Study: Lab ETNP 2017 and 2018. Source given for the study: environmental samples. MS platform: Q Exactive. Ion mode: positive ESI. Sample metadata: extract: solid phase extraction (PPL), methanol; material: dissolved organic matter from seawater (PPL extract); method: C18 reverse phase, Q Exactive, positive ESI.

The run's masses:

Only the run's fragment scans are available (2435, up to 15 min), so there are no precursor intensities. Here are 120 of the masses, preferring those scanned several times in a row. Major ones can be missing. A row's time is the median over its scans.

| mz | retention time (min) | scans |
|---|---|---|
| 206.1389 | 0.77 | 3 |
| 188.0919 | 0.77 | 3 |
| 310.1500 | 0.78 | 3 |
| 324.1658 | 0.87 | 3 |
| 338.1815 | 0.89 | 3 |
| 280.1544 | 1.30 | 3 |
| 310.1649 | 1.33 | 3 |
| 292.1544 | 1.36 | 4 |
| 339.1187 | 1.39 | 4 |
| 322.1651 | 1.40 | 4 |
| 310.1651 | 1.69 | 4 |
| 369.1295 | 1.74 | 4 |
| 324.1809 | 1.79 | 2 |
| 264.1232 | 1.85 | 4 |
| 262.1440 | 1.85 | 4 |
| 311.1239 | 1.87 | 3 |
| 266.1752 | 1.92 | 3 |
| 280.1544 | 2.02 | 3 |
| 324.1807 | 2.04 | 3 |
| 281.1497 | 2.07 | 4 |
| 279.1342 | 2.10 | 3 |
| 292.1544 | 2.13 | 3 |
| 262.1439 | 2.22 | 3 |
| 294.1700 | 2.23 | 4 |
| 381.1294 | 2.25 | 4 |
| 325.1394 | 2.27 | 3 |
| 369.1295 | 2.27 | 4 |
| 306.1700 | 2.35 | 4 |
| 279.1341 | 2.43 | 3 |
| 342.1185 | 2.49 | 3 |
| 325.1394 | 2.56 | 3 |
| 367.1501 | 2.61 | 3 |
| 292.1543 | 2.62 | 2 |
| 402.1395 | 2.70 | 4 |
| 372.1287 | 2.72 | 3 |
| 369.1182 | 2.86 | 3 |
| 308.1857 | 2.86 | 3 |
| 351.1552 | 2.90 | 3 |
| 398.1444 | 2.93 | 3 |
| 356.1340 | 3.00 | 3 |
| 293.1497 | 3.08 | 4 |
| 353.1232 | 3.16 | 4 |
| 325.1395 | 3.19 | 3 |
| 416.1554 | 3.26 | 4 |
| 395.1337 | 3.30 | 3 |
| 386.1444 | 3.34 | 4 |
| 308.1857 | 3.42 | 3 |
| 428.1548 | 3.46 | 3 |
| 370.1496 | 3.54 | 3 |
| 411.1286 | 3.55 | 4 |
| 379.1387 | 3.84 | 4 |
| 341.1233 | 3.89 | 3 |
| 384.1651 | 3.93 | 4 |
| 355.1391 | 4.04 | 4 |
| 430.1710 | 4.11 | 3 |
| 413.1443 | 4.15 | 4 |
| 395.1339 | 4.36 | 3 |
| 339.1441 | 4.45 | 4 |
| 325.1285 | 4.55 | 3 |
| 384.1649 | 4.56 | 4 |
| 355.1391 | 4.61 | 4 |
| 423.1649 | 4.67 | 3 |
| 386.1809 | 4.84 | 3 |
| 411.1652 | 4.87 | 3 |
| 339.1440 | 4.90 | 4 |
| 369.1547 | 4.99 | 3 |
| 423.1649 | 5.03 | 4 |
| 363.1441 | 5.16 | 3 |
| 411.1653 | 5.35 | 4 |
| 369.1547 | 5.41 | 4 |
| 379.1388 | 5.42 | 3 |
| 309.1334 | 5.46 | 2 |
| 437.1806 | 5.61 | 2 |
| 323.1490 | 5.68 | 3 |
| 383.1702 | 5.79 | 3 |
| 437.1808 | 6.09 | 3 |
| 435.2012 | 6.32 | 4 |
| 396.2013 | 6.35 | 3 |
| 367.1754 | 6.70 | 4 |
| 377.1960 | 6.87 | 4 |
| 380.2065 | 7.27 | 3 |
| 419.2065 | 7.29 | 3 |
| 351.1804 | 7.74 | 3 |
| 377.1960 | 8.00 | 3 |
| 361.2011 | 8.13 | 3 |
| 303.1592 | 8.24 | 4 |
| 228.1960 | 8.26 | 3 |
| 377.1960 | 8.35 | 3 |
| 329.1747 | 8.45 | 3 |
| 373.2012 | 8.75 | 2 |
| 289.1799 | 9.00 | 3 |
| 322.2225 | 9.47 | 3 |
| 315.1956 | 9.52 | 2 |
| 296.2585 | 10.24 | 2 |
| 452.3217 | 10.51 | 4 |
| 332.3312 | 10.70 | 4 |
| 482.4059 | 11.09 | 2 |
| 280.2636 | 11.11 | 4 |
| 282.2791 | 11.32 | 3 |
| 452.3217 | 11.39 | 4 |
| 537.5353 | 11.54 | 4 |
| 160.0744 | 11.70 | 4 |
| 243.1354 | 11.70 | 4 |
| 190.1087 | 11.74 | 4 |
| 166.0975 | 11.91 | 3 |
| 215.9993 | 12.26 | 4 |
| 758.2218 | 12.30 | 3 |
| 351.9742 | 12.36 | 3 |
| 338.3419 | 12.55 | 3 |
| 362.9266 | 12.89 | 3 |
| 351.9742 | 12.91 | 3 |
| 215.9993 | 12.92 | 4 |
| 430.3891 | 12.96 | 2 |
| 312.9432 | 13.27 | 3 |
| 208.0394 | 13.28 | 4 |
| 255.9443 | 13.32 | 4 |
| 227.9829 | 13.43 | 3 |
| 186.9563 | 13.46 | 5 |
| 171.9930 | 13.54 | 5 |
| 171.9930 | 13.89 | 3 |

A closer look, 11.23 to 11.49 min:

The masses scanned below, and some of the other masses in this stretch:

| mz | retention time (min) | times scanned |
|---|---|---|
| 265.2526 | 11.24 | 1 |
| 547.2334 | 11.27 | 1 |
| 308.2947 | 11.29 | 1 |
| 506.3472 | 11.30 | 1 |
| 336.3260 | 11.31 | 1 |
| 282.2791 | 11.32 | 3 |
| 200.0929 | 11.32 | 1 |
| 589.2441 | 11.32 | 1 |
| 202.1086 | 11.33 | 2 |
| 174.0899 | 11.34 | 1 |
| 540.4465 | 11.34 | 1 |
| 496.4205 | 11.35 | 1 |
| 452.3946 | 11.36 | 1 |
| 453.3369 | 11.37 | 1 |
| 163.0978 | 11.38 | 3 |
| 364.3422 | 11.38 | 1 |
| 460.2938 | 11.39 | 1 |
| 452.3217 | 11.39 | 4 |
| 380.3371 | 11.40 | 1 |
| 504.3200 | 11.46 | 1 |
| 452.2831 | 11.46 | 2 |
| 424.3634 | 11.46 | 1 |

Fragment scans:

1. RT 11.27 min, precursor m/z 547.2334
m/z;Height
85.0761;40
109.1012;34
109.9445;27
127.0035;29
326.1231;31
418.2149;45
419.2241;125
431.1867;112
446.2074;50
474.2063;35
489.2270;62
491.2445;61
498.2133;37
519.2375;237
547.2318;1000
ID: Fragments with one fitting formula: 109.1012 C8H13+, 85.0761 C4H9N2+.

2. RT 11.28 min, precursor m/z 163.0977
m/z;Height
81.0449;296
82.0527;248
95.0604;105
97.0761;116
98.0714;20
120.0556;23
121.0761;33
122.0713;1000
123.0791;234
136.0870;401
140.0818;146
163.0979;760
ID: Ion formula C8H11N4+; adduct and structure open. Estimated probability 1.00.
Assigned peaks: 163.0979 = C8H11N4+ precursor | 136.0870 = C7H10N3+ (HCN lost) | 123.0791 = C6H9N3+• | 122.0713 = C6H8N3+ (C2H3N lost) | 97.0761 = C5H9N2+ (C3H2N2 lost) | 95.0604 = C5H7N2+ (C3H4N2 lost) | 81.0449 = C4H5N2+ (C4H6N2 lost)

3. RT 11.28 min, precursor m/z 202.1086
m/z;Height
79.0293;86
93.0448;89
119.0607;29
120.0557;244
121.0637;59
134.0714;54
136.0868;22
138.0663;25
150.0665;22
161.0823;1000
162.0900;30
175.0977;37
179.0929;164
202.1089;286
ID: Ion formula C10H12N5+; adduct and structure open. Estimated probability 0.99.
Assigned peaks: 202.1089 = C10H12N5+ precursor | 161.0823 = C8H9N4+ (C2H3N lost) | 134.0714 = C7H8N3+ (C3H4N2 lost) | 120.0557 = C6H6N3+ (C4H6N2 lost) | 93.0448 = C5H5N2+ | 79.0293 = C4H3N2+

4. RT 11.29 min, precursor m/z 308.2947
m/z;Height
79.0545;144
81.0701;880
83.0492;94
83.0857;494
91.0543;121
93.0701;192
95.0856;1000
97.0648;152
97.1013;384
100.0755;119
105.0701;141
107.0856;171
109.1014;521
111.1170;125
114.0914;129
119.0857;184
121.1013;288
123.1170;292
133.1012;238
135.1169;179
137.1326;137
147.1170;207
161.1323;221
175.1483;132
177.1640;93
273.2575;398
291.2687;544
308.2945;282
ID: A weak lead: FA 20:2 amide, C20H37NO, [M+H]+. Estimated probability 0.50.
Assigned peaks: 308.2945 = C20H38NO+ precursor | 291.2687 = C20H35O+ (NH3 lost) | 273.2575 = C20H33+ (H2O + NH3 lost) | 177.1640 = C13H21+ | 161.1323 = C12H17+ | 147.1170 = C11H15+ | 137.1326 = C10H17+ | 135.1169 = C10H15+ | 133.1012 = C10H13+ | 123.1170 = C9H15+ | 121.1013 = C9H13+ | 119.0857 = C9H11+ | 114.0914 = C6H12NO+ | 111.1170 = C8H15+ | 109.1014 = C8H13+ | 107.0856 = C8H11+ | 105.0701 = C8H9+ | 100.0755 = C5H10NO+ | 97.1013 = C7H13+ | 97.0648 = C6H9O+ | 95.0856 = C7H11+ | 93.0701 = C7H9+ | 91.0543 = C7H7+ | 83.0857 = C6H11+ | 83.0492 = C5H7O+ | 81.0701 = C6H9+ | 79.0545 = C6H7+

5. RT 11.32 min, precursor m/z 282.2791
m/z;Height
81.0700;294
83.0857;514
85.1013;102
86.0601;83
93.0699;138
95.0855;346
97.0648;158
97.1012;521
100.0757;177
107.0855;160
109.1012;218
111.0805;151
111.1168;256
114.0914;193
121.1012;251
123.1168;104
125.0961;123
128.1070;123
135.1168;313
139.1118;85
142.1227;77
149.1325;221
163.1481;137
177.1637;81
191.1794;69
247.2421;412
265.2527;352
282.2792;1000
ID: A weak lead: FA 18:1 amide, C18H35NO, [M+H]+. Estimated probability 0.52.
Assigned peaks: 282.2792 = C18H36NO+ precursor | 265.2527 = C18H33O+ (NH3 lost) | 247.2421 = C18H31+ (H2O + NH3 lost) | 149.1325 = C11H17+ | 142.1227 = C8H16NO+ | 139.1118 = C9H15O+ | 135.1168 = C10H15+ | 128.1070 = C7H14NO+ | 125.0961 = C8H13O+ | 123.1168 = C9H15+ | 121.1012 = C9H13+ | 114.0914 = C6H12NO+ | 111.1168 = C8H15+ | 111.0805 = C7H11O+ | 109.1012 = C8H13+ | 107.0855 = C8H11+ | 100.0757 = C5H10NO+ | 97.1012 = C7H13+ | 97.0648 = C6H9O+ | 95.0855 = C7H11+ | 93.0699 = C7H9+ | 86.0601 = C4H8NO+ | 85.1013 = C6H13+ | 83.0857 = C6H11+ | 81.0700 = C6H9+

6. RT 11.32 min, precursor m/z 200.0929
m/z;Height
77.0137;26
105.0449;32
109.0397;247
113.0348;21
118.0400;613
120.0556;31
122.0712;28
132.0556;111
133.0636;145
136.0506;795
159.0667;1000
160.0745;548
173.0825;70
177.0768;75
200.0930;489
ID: Ion formula C10H10N5+; adduct and structure open. Estimated probability 0.93.
Assigned peaks: 200.0930 = C10H10N5+ precursor | 173.0825 = C9H9N4+ (HCN lost) | 160.0745 = C8H8N4+• | 159.0667 = C8H7N4+ (C2H3N lost) | 133.0636 = C7H7N3+• | 132.0556 = C7H6N3+ (C3H4N2 lost) | 118.0400 = C6H4N3+ (C4H6N2 lost)

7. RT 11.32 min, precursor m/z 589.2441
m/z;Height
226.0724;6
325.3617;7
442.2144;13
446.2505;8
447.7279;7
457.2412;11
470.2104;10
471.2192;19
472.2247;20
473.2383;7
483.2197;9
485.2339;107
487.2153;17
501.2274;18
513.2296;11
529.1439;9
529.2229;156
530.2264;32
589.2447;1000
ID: Tentative composition C35H33N4O5+. Estimated probability 0.54.
Assigned peaks: 589.2447 = C35H33N4O5+ precursor | 529.2229 = C33H29N4O3+ (C2H4O2 lost) | 513.2296 = C33H29N4O2+ (C2H4O3 lost) | 487.2153 = C33H29NO3+• | 471.2192 = C31H27N4O+
Possible structures for C35H32N4O5 [M+H]+ (probability): C=CC1=C(C)c2cc3[nH]c(c(C=CC(=O)O)c3C)c3c4nc(cc5[nH]c(cc1n2)c(C)c5CC)C(C)=C4C(=O)C3C(=O)OC, p=27% | other, p=73%

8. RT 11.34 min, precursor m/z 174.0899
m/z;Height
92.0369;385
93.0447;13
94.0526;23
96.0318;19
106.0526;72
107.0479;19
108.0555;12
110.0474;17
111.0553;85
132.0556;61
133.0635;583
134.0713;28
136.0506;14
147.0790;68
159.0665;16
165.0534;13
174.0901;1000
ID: Losses from the precursor: HCN to 147.0790. Fragments with one fitting formula: 132.0556 C7H6N3+.

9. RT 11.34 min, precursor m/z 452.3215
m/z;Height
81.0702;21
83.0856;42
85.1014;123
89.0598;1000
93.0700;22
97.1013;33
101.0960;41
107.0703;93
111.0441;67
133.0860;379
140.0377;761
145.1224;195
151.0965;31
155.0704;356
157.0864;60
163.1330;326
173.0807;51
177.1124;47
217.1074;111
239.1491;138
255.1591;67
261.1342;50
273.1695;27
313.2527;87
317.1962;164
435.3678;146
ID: Fragments with one fitting formula: 173.0807 C8H13O4+, 163.1330 C8H19O3+, 157.0864 C8H13O3+, 155.0704 C8H11O3+, 145.1224 C8H17O2+, 133.0860 C6H13O3+, 111.0441 C6H7O2+, 107.0703 C4H11O3+, 89.0598 C4H9O2+, 85.1014 C6H13+.

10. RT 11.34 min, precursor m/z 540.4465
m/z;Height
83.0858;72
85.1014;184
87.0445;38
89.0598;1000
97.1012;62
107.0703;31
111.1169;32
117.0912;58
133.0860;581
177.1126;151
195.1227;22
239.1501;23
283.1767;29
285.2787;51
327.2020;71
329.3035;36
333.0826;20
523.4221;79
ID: [M+NH4]+ of C28H58O8; a weak lead is CCCCCCCCCCCCCCOCCOCCOCCOCCOCCOCCOCCO or something close to it. Estimated probability 0.52. Likely class: Organooxygen compounds.
Assigned peaks: 523.4221 = C28H59O8+ (NH3 lost) | 327.2020 = C14H31O8+ | 285.2787 = C18H37O2+ | 117.0912 = C6H13O2+ | 97.1012 = C7H13+ | 85.1014 = C6H13+ | 83.0858 = C6H11+

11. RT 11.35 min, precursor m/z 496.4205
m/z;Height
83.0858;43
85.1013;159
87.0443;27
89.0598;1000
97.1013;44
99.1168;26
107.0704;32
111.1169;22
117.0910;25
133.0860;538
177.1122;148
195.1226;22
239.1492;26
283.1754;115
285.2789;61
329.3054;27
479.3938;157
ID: [M+NH4]+ of C26H54O7; a weak lead is 3,6,9,12,15,18-Hexaoxadotriacontan-1-ol, CCCCCCCCCCCCCCOCCOCCOCCOCCOCCOCCO or something close to it. Estimated probability 0.59. Likely class: Organooxygen compounds.
Assigned peaks: 479.3938 = C26H55O7+ (NH3 lost) | 283.1754 = C12H27O7+ | 97.1013 = C7H13+ | 85.1013 = C6H13+ | 83.0858 = C6H11+

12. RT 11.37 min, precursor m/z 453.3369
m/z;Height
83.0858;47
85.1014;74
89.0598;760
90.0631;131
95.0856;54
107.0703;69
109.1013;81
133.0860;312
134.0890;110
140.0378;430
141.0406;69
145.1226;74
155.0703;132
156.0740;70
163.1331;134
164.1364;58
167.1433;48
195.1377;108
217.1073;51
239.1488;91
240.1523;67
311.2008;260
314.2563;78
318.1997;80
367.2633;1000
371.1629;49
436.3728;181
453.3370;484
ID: Ion formula C30H45O3+; adduct and structure open. Estimated probability 0.94.
Assigned peaks: 453.3370 = C30H45O3+ precursor | 367.2633 = C25H35O2+ (C5H10O lost) | 311.2008 = C21H27O2+ | 195.1377 = C12H19O2+ | 167.1433 = C11H19O+ | 163.1331 = C8H19O3+ | 155.0703 = C8H11O3+ | 145.1226 = C8H17O2+ | 109.1013 = C8H13+ | 107.0703 = C4H11O3+ | 95.0856 = C7H11+ | 85.1014 = C6H13+ | 83.0858 = C6H11+

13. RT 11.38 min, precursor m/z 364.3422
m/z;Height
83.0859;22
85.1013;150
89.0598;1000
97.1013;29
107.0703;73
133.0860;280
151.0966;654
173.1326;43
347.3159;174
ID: [M+NH4]+ of C20H42O4; a weak lead is 2-[2-(2-tetradecoxyethoxy)ethoxy]ethanol, CCCCCCCCCCCCCCOCCOCCOCCO or something close to it. Estimated probability 0.61. Likely class: Organooxygen compounds.
Assigned peaks: 347.3159 = C20H43O4+ (NH3 lost) | 151.0966 = C6H15O4+ | 107.0703 = C4H11O3+ | 85.1013 = C6H13+

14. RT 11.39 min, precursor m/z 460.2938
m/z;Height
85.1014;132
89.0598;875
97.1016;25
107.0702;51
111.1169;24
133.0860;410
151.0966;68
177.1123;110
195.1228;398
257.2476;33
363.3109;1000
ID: Likely CCCCCCCCCCCCOCCOCCOCCOCCOS(=O)(=O)O or a close isomer (C20H42O8S, [M+NH4]+). Estimated probability 0.75. Likely class: Organic sulfuric acids and derivatives.
Assigned peaks: 363.3109 = C20H43O5+ (H3NO3S lost) | 195.1228 = C8H19O5+ | 177.1123 = C8H17O4+ | 151.0966 = C6H15O4+ | 133.0860 = C6H13O3+ | 107.0702 = C4H11O3+ | 89.0598 = C4H9O2+ | 85.1014 = C6H13+

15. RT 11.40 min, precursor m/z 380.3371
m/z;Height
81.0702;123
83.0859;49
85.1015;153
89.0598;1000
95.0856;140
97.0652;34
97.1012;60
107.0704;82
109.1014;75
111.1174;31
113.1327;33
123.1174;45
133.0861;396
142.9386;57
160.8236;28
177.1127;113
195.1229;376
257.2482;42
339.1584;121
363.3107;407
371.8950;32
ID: Likely 3,6,9,12-Tetraoxatetracosan-1-ol, CCCCCCCCCCCCOCCOCCOCCOCCO or a close isomer (C20H42O5, [M+NH4]+). Estimated probability 0.81. Likely class: Organooxygen compounds.
Assigned peaks: 363.3107 = C20H43O5+ (NH3 lost) | 195.1229 = C8H19O5+ | 123.1174 = C9H15+ | 109.1014 = C8H13+ | 107.0704 = C4H11O3+ | 97.1012 = C7H13+ | 95.0856 = C7H11+ | 85.1015 = C6H13+ | 83.0859 = C6H11+ | 81.0702 = C6H9+

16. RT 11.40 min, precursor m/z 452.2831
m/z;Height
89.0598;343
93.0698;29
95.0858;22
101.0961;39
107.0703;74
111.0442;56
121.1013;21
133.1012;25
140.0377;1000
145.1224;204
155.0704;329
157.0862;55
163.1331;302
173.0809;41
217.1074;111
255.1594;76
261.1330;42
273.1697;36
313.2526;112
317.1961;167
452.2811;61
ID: Ion C25H42NO4S+, likely [M+H]+ of C25H41NO4S; structure open. This scan alone may not settle the call. Estimated probability 0.79.
Assigned peaks: 452.2811 = C25H42NO4S+ precursor | 313.2526 = C22H33O+ | 255.1594 = C14H23O4+ | 173.0809 = C8H13O4+ | 163.1331 = C8H19O3+ | 157.0862 = C8H13O3+ | 155.0704 = C8H11O3+ | 145.1224 = C8H17O2+ | 140.0377 = C3H10NO3S+ | 111.0442 = C6H7O2+ | 107.0703 = C4H11O3+
Possible structures for C25H41NO4S [M+H]+ (probability): CCC=CCC=CCC=CCC=CCC=CCCCCCC(=O)N(C)CCS(=O)(=O)O (in silico), p=13% | other, p=87%

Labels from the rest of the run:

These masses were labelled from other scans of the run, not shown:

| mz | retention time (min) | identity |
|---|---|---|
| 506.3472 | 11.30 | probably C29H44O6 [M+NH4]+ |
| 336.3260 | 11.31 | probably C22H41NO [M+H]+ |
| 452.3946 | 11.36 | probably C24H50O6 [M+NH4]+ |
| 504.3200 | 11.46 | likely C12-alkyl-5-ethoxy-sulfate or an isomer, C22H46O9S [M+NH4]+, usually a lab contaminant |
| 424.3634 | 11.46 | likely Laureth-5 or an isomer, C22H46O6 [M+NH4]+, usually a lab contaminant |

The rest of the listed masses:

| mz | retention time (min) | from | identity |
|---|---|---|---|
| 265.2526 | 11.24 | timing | probably [M+H-NH3]+ of the molecule that gives 282.2791 (tentatively FA 18:1 amide), usually a lab contaminant |
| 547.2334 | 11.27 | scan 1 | not assigned |
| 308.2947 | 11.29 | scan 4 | tentatively FA 20:2 amide, C20H37NO [M+H]+ |
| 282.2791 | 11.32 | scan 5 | tentatively FA 18:1 amide, C18H35NO [M+H]+, usually a lab contaminant |
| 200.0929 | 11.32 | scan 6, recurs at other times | C10H10N5+ (perhaps background, or a peak's tail) |
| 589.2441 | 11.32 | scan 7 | tentatively C35H33N4O5+ |
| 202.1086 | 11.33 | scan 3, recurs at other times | C10H12N5+ (perhaps background, or a peak's tail) |
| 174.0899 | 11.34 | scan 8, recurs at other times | not assigned (perhaps background, or a peak's tail) |
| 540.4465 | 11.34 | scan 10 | tentatively CCCCCCCCCCCCCCOCCOCCOCCOCCOCCOCCOCCO or an isomer, C28H58O8 [M+NH4]+, usually a lab contaminant |
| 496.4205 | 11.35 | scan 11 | tentatively 3,6,9,12,15,18-Hexaoxadotriacontan-1-ol or an isomer, C26H54O7 [M+NH4]+, usually a lab contaminant |
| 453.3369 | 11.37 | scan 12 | C30H45O3+ |
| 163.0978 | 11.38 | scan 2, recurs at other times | C8H11N4+ (perhaps background, or a peak's tail) |
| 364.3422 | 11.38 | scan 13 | tentatively 2-[2-(2-tetradecoxyethoxy)ethoxy]ethanol or an isomer, C20H42O4 [M+NH4]+, usually a lab contaminant |
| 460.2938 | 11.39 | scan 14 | likely CCCCCCCCCCCCOCCOCCOCCOCCOS(=O)(=O)O or an isomer, C20H42O8S [M+NH4]+, usually a lab contaminant |
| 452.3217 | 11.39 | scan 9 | not assigned |
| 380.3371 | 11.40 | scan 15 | likely 3,6,9,12-Tetraoxatetracosan-1-ol or an isomer, C20H42O5 [M+NH4]+, usually a lab contaminant |
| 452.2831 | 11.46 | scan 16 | probably C25H41NO4S [M+H]+ |

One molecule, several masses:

- At 11.32 min, 2 masses probably come from one molecule, tentatively FA 18:1 amide (C18H35NO), usually a lab contaminant: 282.2791 [M+H]+ and 265.2526 [M+H-NH3]+.